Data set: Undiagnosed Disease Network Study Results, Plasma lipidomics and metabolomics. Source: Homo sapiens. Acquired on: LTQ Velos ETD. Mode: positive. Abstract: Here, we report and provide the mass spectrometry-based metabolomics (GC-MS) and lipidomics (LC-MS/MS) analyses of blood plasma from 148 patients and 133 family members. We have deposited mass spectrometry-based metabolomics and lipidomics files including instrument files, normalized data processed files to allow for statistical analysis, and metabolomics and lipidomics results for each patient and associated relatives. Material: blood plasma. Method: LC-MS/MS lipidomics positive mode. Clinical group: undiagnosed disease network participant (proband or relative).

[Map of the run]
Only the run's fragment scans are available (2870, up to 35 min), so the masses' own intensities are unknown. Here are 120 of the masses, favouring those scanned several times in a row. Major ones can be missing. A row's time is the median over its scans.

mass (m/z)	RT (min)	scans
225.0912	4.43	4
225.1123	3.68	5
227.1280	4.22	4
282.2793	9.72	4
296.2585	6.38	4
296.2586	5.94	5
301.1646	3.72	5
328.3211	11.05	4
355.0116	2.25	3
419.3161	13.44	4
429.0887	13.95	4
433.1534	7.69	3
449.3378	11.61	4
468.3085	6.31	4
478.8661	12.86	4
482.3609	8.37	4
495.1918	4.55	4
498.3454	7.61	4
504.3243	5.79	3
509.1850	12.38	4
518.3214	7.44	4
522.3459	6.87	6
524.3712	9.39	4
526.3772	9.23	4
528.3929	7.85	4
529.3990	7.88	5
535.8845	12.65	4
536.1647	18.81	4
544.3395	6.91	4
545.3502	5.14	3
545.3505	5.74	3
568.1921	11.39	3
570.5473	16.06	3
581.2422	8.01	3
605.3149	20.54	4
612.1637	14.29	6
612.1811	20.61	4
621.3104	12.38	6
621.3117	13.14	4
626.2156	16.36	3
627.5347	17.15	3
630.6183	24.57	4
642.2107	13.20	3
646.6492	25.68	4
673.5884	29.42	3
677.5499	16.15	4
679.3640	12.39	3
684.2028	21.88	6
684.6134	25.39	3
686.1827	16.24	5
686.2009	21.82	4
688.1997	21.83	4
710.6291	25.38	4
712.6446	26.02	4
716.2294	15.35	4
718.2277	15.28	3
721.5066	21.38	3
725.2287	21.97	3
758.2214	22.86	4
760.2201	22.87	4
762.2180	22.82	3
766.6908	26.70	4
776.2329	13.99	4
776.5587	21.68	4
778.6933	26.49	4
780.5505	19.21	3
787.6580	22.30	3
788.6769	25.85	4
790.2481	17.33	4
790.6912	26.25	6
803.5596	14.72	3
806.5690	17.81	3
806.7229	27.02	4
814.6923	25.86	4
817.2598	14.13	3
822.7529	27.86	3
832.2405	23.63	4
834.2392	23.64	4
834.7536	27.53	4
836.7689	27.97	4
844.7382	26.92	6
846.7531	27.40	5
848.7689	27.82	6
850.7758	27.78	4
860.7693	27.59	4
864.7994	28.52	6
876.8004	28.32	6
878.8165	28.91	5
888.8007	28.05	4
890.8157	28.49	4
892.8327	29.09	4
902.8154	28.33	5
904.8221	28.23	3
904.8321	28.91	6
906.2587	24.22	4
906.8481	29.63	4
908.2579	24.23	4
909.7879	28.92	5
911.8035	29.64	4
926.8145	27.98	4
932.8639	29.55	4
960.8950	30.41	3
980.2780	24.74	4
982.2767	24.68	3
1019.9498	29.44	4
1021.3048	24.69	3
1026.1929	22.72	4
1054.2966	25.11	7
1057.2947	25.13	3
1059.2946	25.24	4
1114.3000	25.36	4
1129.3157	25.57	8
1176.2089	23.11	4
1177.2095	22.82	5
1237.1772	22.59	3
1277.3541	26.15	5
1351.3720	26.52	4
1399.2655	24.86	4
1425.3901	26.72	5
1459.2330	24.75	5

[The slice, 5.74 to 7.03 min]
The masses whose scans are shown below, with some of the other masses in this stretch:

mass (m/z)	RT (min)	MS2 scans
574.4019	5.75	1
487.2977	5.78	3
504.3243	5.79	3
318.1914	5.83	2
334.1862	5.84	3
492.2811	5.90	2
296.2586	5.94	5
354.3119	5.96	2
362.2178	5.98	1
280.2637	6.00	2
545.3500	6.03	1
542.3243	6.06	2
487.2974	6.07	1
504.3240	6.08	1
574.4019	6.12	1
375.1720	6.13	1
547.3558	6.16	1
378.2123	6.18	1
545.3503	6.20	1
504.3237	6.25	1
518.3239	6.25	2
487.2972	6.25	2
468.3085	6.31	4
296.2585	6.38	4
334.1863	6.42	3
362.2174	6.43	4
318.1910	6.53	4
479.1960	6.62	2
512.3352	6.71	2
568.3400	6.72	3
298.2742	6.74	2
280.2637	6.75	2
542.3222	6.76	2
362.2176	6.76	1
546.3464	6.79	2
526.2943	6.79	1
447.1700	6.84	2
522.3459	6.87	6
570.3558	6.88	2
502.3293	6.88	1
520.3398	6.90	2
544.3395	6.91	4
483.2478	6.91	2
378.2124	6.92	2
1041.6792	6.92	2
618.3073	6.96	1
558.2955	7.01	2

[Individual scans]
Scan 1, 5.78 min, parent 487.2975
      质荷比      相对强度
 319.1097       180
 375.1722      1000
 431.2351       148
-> Neutral losses: C4H8 to 431.2351. [M+H]+ of C29H43O4P; best candidate, uncertain: CC(C)(C)c1cc2c(c(C(C)(C)C)c1)OP(=O)(O)Oc1c(cc(C(C)(C)C)cc1C(C)(C)C)C2. Estimated probability 0.54. Class: Organic phosphoric acids and derivatives.
Chance of each structure for C29H43O4P [M+H]+:
  CC(C)(C)c1cc2c(c(C(C)(C)C)c1)OP(=O)(O)Oc1c(cc(C(C)(C)C)cc1C(C)(C)C)C2, p=0.54
  CC(C)(C)c1ccc2c(C(C)(C)C)c1Cc1c(C(C)(C)C)ccc(c1C(C)(C)C)OP(=O)(O)O2, p=0.04
  COP1(=O)Oc2c(cc(C(C)(C)C)cc2C(C)(C)C)-c2cc(C(C)(C)C)cc(C(C)(C)C)c2O1, p=0.04
  CC(C)(C)c1cc2c(c(C(C)(C)C)c1)Cc1c(cc(C(C)(C)C)cc1C(C)(C)C)OP(=O)(O)O2, p=0.04
  none of these, p=0.34

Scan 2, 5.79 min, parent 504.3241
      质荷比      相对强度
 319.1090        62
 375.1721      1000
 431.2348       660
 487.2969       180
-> Neutral losses: NH3 to 487.2969. Tentative composition C29H47NO4P+. Estimated probability 0.59.
Chance of each structure for C29H43O4P [M+NH4]+:
  CC(C)(C)c1cc2c(c(C(C)(C)C)c1)OP(=O)(O)Oc1c(cc(C(C)(C)C)cc1C(C)(C)C)C2, p=0.47
  none of these, p=0.53

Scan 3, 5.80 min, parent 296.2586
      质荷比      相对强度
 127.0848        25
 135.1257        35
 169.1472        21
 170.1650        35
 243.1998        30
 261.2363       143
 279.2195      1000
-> Ion formula C18H34NO2+; adduct and structure open. A better scan would help confirm this.

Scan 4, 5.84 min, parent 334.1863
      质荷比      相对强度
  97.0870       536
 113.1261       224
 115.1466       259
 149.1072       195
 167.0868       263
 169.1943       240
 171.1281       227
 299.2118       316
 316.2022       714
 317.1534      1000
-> Tentative composition C15H28NO7+. A better scan would help confirm this.

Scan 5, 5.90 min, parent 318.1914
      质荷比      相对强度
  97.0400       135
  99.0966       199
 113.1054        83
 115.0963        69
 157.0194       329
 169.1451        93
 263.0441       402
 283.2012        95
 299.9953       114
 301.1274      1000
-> Tentative composition C15H28NO6+. A better scan would help confirm this.

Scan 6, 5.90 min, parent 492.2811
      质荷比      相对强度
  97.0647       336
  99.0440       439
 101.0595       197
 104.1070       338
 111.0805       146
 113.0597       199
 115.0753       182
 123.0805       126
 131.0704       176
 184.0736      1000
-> By mass alone: 115.0753 C6H11O2+, 113.0597 C6H9O2+, 104.1070 C5H14NO+, 99.0440 C5H7O2+, 97.0647 C6H9O+.

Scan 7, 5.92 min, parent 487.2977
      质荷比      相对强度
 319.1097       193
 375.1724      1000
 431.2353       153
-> Neutral losses: C4H8 to 431.2353. [M+H]+ of C29H43O4P; best candidate, uncertain: CC(C)(C)c1cc2c(c(C(C)(C)C)c1)OP(=O)(O)Oc1c(cc(C(C)(C)C)cc1C(C)(C)C)C2. Estimated probability 0.54. Class: Organic phosphoric acids and derivatives.
Chance of each structure for C29H43O4P [M+H]+:
  CC(C)(C)c1cc2c(c(C(C)(C)C)c1)OP(=O)(O)Oc1c(cc(C(C)(C)C)cc1C(C)(C)C)C2, p=0.54
  CC(C)(C)c1ccc2c(C(C)(C)C)c1Cc1c(C(C)(C)C)ccc(c1C(C)(C)C)OP(=O)(O)O2, p=0.04
  COP1(=O)Oc2c(cc(C(C)(C)C)cc2C(C)(C)C)-c2cc(C(C)(C)C)cc(C(C)(C)C)c2O1, p=0.04
  CC(C)(C)c1cc2c(c(C(C)(C)C)c1)Cc1c(cc(C(C)(C)C)cc1C(C)(C)C)OP(=O)(O)O2, p=0.04
  none of these, p=0.34

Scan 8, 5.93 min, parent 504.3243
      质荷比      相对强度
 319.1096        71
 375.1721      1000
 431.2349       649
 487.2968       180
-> Neutral losses: NH3 to 487.2968. Tentative composition C29H47NO4P+. Estimated probability 0.59.
Chance of each structure for C29H43O4P [M+NH4]+:
  CC(C)(C)c1cc2c(c(C(C)(C)C)c1)OP(=O)(O)Oc1c(cc(C(C)(C)C)cc1C(C)(C)C)C2, p=0.47
  none of these, p=0.53

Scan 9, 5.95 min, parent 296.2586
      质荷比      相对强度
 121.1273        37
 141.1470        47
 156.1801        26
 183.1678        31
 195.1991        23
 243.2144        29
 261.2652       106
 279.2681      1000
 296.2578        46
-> Tentative composition C18H34NO2+. A better scan would help confirm this. Much of the strong signal is not assigned to this ion.

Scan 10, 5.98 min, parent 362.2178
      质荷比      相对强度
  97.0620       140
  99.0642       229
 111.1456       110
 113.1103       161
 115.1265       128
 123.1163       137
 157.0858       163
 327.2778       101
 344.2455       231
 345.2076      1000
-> Tentative composition C17H32NO7+. A better scan would help confirm this.

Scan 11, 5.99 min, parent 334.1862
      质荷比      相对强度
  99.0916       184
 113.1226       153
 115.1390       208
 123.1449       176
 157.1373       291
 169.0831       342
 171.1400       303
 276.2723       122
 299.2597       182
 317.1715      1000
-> Ion formula C15H28NO7+; adduct and structure open. A better scan would help confirm this.

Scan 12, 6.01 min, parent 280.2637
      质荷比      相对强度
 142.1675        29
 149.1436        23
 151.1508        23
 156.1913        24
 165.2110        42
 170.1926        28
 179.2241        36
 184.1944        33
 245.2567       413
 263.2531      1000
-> Ion formula C18H34NO+; adduct and structure open. A better scan would help confirm this. Much of the strong signal is not assigned to this ion.

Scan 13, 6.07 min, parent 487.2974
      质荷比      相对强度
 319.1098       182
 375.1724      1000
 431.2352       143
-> Neutral losses: C4H8 to 431.2352. [M+H]+ of C29H43O4P; best candidate, uncertain: CC(C)(C)c1cc2c(c(C(C)(C)C)c1)OP(=O)(O)Oc1c(cc(C(C)(C)C)cc1C(C)(C)C)C2. Estimated probability 0.54. Class: Organic phosphoric acids and derivatives.
Chance of each structure for C29H43O4P [M+H]+:
  CC(C)(C)c1cc2c(c(C(C)(C)C)c1)OP(=O)(O)Oc1c(cc(C(C)(C)C)cc1C(C)(C)C)C2, p=0.54
  CC(C)(C)c1ccc2c(C(C)(C)C)c1Cc1c(C(C)(C)C)ccc(c1C(C)(C)C)OP(=O)(O)O2, p=0.04
  COP1(=O)Oc2c(cc(C(C)(C)C)cc2C(C)(C)C)-c2cc(C(C)(C)C)cc(C(C)(C)C)c2O1, p=0.04
  CC(C)(C)c1cc2c(c(C(C)(C)C)c1)Cc1c(cc(C(C)(C)C)cc1C(C)(C)C)OP(=O)(O)O2, p=0.04
  none of these, p=0.34

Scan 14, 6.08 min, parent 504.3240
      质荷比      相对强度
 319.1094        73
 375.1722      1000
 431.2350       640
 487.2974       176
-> Neutral losses: NH3 to 487.2974. Tentative composition C29H47NO4P+. Estimated probability 0.59.
Chance of each structure for C29H43O4P [M+NH4]+:
  CC(C)(C)c1cc2c(c(C(C)(C)C)c1)OP(=O)(O)Oc1c(cc(C(C)(C)C)cc1C(C)(C)C)C2, p=0.47
  none of these, p=0.53

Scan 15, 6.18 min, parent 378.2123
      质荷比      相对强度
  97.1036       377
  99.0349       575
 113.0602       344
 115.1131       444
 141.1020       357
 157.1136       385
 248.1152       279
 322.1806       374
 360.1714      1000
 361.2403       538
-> By mass alone: 113.0602 C6H9O2+.

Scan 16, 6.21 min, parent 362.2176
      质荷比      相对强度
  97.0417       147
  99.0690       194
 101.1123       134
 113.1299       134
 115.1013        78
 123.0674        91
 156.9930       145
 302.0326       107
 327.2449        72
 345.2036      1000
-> Ion formula C17H32NO7+; adduct and structure open. A better scan would help confirm this.

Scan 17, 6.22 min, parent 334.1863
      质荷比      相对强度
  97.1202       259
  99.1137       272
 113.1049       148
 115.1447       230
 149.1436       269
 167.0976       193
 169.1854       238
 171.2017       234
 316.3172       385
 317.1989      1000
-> Tentative composition C15H28NO7+. A better scan would help confirm this. Much of the strong signal is not assigned to this ion.

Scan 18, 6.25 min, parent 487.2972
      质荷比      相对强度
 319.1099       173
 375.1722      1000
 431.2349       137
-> Neutral losses: C4H8 to 431.2349. [M+H]+ of C29H43O4P; best candidate, uncertain: CC(C)(C)c1cc2c(c(C(C)(C)C)c1)OP(=O)(O)Oc1c(cc(C(C)(C)C)cc1C(C)(C)C)C2. Estimated probability 0.53. Class: Organic phosphoric acids and derivatives.
Chance of each structure for C29H43O4P [M+H]+:
  CC(C)(C)c1cc2c(c(C(C)(C)C)c1)OP(=O)(O)Oc1c(cc(C(C)(C)C)cc1C(C)(C)C)C2, p=0.53
  CC(C)(C)c1ccc2c(C(C)(C)C)c1Cc1c(C(C)(C)C)ccc(c1C(C)(C)C)OP(=O)(O)O2, p=0.04
  COP1(=O)Oc2c(cc(C(C)(C)C)cc2C(C)(C)C)-c2cc(C(C)(C)C)cc(C(C)(C)C)c2O1, p=0.04
  CC(C)(C)c1cc2c(c(C(C)(C)C)c1)Cc1c(cc(C(C)(C)C)cc1C(C)(C)C)OP(=O)(O)O2, p=0.04
  none of these, p=0.35

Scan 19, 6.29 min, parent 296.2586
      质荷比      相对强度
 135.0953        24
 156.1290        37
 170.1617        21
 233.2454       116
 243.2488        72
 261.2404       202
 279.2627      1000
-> Ion formula C18H34NO2+; adduct and structure open. A better scan would help confirm this. Much of the strong signal is not assigned to this ion.

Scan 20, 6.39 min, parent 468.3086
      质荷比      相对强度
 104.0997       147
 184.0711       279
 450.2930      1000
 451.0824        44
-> Ion formula C22H47NO7P+; adduct and structure open. A better scan would help confirm this.

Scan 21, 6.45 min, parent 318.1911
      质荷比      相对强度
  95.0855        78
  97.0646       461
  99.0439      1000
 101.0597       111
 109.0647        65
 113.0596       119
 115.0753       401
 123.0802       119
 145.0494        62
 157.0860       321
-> Ion C15H28NO6+, likely [M+NH4]+ of C15H24O6; structure open. Estimated probability 0.88.
Chance of each structure for C15H24O6 [M+NH4]+:
  CC=COC1C(C2COC(C)(C)O2)OC2OC(C)(C)OC21, p=0.11
  none of these, p=0.89

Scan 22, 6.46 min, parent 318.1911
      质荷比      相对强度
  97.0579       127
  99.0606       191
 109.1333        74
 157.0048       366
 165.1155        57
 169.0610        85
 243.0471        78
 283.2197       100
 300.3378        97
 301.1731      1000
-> Ion formula C15H28NO6+; adduct and structure open. A better scan would help confirm this. Much of the strong signal is not assigned to this ion.

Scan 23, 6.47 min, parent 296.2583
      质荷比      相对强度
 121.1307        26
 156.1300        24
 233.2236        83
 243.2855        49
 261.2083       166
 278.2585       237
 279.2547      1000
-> Tentative composition C18H34NO2+. A better scan would help confirm this. Estimated probability 0.73.

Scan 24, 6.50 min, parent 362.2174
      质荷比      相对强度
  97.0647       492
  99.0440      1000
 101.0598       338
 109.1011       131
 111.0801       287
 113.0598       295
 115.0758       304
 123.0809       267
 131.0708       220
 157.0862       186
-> Ion C17H32NO7+, likely [M+NH4]+ of C17H28O7; structure open. Estimated probability 0.80.

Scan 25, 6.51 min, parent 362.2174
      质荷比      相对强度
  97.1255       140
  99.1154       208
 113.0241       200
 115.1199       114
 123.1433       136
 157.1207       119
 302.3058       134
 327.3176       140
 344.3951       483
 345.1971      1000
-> Ion formula C17H32NO7+; adduct and structure open. A better scan would help confirm this.

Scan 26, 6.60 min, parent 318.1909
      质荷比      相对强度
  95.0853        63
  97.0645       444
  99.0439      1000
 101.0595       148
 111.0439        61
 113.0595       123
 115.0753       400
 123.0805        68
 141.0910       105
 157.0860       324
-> Ion C15H28NO6+, likely [M+NH4]+ of C15H24O6; structure open. Estimated probability 0.87.
Chance of each structure for C15H24O6 [M+NH4]+:
  CC=COC1C(C2COC(C)(C)O2)OC2OC(C)(C)OC21, p=0.11
  none of these, p=0.89

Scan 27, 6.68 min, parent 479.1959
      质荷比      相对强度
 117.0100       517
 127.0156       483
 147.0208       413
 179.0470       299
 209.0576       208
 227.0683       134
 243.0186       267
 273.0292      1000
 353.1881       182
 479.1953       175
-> Ion C21H37O8P2+, likely [M+H]+ of C21H36O8P2; structure open. Estimated probability 0.81.
Chance of each structure for C21H36O8P2 [M+H]+:
  COP(=O)(OC)OCC1(CO)COP(Oc2ccc(C(C)(C)C)cc2C(C)(C)C)OC1 (in silico), p=0.13
  none of these, p=0.87

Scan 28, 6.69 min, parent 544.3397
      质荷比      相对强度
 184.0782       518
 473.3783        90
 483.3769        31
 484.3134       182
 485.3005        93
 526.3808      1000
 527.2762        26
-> Tentative composition C28H51NO7P+. A better scan would help confirm this. Much of the strong signal is not assigned to this ion.

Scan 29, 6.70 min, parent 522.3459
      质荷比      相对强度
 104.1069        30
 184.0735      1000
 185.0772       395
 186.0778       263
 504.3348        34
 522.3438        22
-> Tentatively the lipid LPC 18:2 (C26H50NO7P, [M+H]+). The selected precursor is its M+2 isotope peak. Estimated probability 0.68.

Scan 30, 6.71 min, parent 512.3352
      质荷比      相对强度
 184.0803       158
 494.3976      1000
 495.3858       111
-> Ion formula C24H51NO8P+; adduct and structure open. A better scan would help confirm this. Much of the strong signal is not assigned to this ion.

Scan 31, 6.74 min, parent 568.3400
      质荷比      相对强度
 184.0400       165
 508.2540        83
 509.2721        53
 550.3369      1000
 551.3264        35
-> Ion formula C30H51NO7P+; adduct and structure open.

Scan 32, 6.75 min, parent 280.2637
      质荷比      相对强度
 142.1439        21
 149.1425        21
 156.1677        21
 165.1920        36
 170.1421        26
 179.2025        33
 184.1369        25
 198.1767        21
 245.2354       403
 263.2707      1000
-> Ion formula C18H34NO+; adduct and structure open. A better scan would help confirm this. Much of the strong signal is not assigned to this ion.

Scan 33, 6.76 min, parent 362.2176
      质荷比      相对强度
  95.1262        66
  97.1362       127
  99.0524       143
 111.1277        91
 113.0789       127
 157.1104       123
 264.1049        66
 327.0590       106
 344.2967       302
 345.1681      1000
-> Ion formula C17H32NO7+; adduct and structure open. A better scan would help confirm this.

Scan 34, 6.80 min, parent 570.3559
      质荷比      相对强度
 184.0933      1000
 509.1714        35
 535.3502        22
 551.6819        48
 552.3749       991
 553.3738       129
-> Tentative composition C30H53NO7P+. A better scan would help confirm this. Much of the strong signal is not assigned to this ion.

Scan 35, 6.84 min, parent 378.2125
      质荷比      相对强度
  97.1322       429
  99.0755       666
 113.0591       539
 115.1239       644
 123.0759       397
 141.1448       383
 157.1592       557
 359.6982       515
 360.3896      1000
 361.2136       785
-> Tentative composition C17H32NO8+. A better scan would help confirm this.

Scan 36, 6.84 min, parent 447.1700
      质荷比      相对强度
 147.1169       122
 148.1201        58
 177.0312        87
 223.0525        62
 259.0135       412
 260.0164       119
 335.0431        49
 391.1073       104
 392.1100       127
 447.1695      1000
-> Neutral losses: C4H8 to 391.1073. By mass alone: 147.1169 C11H15+.

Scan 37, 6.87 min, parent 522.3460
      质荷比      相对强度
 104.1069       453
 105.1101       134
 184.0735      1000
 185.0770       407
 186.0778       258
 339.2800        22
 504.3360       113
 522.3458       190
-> Neutral losses: H2O to 504.3360. Likely the lipid LPC 18:2 (C26H50NO7P, [M+H]+). The selected precursor is its M+2 isotope peak. Estimated probability 0.80.

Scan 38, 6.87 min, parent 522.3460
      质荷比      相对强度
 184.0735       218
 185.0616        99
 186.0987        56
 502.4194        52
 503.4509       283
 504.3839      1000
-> Ion formula C26H51NO7P+; adduct and structure open. The selected precursor is its M+2 isotope peak.

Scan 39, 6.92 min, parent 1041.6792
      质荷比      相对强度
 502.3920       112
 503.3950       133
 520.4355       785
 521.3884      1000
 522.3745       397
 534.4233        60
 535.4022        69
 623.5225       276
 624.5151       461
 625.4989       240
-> Tentative composition C52H101N2O14P2+. The selected precursor is its M+2 isotope peak.

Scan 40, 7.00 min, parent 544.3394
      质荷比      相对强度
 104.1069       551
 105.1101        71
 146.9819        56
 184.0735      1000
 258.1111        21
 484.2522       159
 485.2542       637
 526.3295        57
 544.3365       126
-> Likely the lipid LPC 20:4 (C28H50NO7P, [M+H]+). Estimated probability 0.75.

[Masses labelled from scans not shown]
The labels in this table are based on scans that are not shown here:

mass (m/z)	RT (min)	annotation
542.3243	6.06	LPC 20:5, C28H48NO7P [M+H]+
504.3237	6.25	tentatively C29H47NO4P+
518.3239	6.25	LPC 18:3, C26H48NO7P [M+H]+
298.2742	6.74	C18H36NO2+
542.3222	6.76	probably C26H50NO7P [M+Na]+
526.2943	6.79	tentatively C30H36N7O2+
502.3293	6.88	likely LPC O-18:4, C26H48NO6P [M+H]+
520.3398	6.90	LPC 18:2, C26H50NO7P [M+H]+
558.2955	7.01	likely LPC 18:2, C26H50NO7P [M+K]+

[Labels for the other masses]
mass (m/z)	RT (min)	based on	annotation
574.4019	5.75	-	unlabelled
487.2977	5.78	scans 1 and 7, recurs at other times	tentatively CC(C)(C)c1cc2c(c(C(C)(C)C)c1)OP(=O)(O)Oc1c(cc(C(C)(C)C)cc1C(C)(C)C)C2, C29H43O4P [M+H]+, usually a lab contaminant (perhaps background, or a peak's tail)
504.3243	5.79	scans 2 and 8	tentatively C29H47NO4P+
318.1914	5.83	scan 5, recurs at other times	tentatively C15H28NO6+ (perhaps background, or a peak's tail)
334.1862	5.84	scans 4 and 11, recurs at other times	tentatively C15H28NO7+ (perhaps background, or a peak's tail)
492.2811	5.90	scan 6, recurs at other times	unlabelled (perhaps background, or a peak's tail)
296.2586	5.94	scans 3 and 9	probably C18H34NO2+
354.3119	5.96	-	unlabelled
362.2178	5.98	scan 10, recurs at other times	tentatively C17H32NO7+ (perhaps background, or a peak's tail)
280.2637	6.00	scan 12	probably C18H34NO+ (the spectrum may be mixed)
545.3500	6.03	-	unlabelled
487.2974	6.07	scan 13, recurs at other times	tentatively CC(C)(C)c1cc2c(c(C(C)(C)C)c1)OP(=O)(O)Oc1c(cc(C(C)(C)C)cc1C(C)(C)C)C2, C29H43O4P [M+H]+, usually a lab contaminant (perhaps background, or a peak's tail)
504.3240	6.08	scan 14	tentatively C29H47NO4P+
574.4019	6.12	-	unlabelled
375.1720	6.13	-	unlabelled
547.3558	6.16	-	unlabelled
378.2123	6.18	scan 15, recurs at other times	unlabelled (perhaps background, or a peak's tail)
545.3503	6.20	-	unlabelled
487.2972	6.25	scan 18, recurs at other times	tentatively CC(C)(C)c1cc2c(c(C(C)(C)C)c1)OP(=O)(O)Oc1c(cc(C(C)(C)C)cc1C(C)(C)C)C2, C29H43O4P [M+H]+, usually a lab contaminant (perhaps background, or a peak's tail)
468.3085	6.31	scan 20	probably C22H47NO7P+
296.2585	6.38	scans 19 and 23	probably C18H34NO2+ (the spectrum may be mixed)
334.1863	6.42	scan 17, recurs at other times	tentatively C15H28NO7+ (the spectrum may be mixed) (perhaps background, or a peak's tail)
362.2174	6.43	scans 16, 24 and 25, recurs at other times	probably C17H28O7 [M+NH4]+ (perhaps background, or a peak's tail)
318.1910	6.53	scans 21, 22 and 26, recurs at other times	probably C15H24O6 [M+NH4]+ (perhaps background, or a peak's tail)
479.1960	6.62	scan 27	probably C21H36O8P2 [M+H]+
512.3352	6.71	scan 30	probably C24H51NO8P+ (the spectrum may be mixed)
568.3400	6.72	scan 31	probably C30H51NO7P+
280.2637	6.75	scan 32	probably C18H34NO+ (the spectrum may be mixed)
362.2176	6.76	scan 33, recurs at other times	probably C17H32NO7+ (perhaps background, or a peak's tail)
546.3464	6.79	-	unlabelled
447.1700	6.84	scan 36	unlabelled
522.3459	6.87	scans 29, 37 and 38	perhaps an isotope peak of C26H51NO7P+
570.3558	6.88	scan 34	tentatively C30H53NO7P+ (the spectrum may be mixed)
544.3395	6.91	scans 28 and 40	likely LPC 20:4, C28H50NO7P [M+H]+
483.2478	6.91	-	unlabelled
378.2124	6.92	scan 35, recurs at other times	tentatively C17H32NO8+ (perhaps background, or a peak's tail)
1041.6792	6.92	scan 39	perhaps an isotope peak of C52H101N2O14P2+
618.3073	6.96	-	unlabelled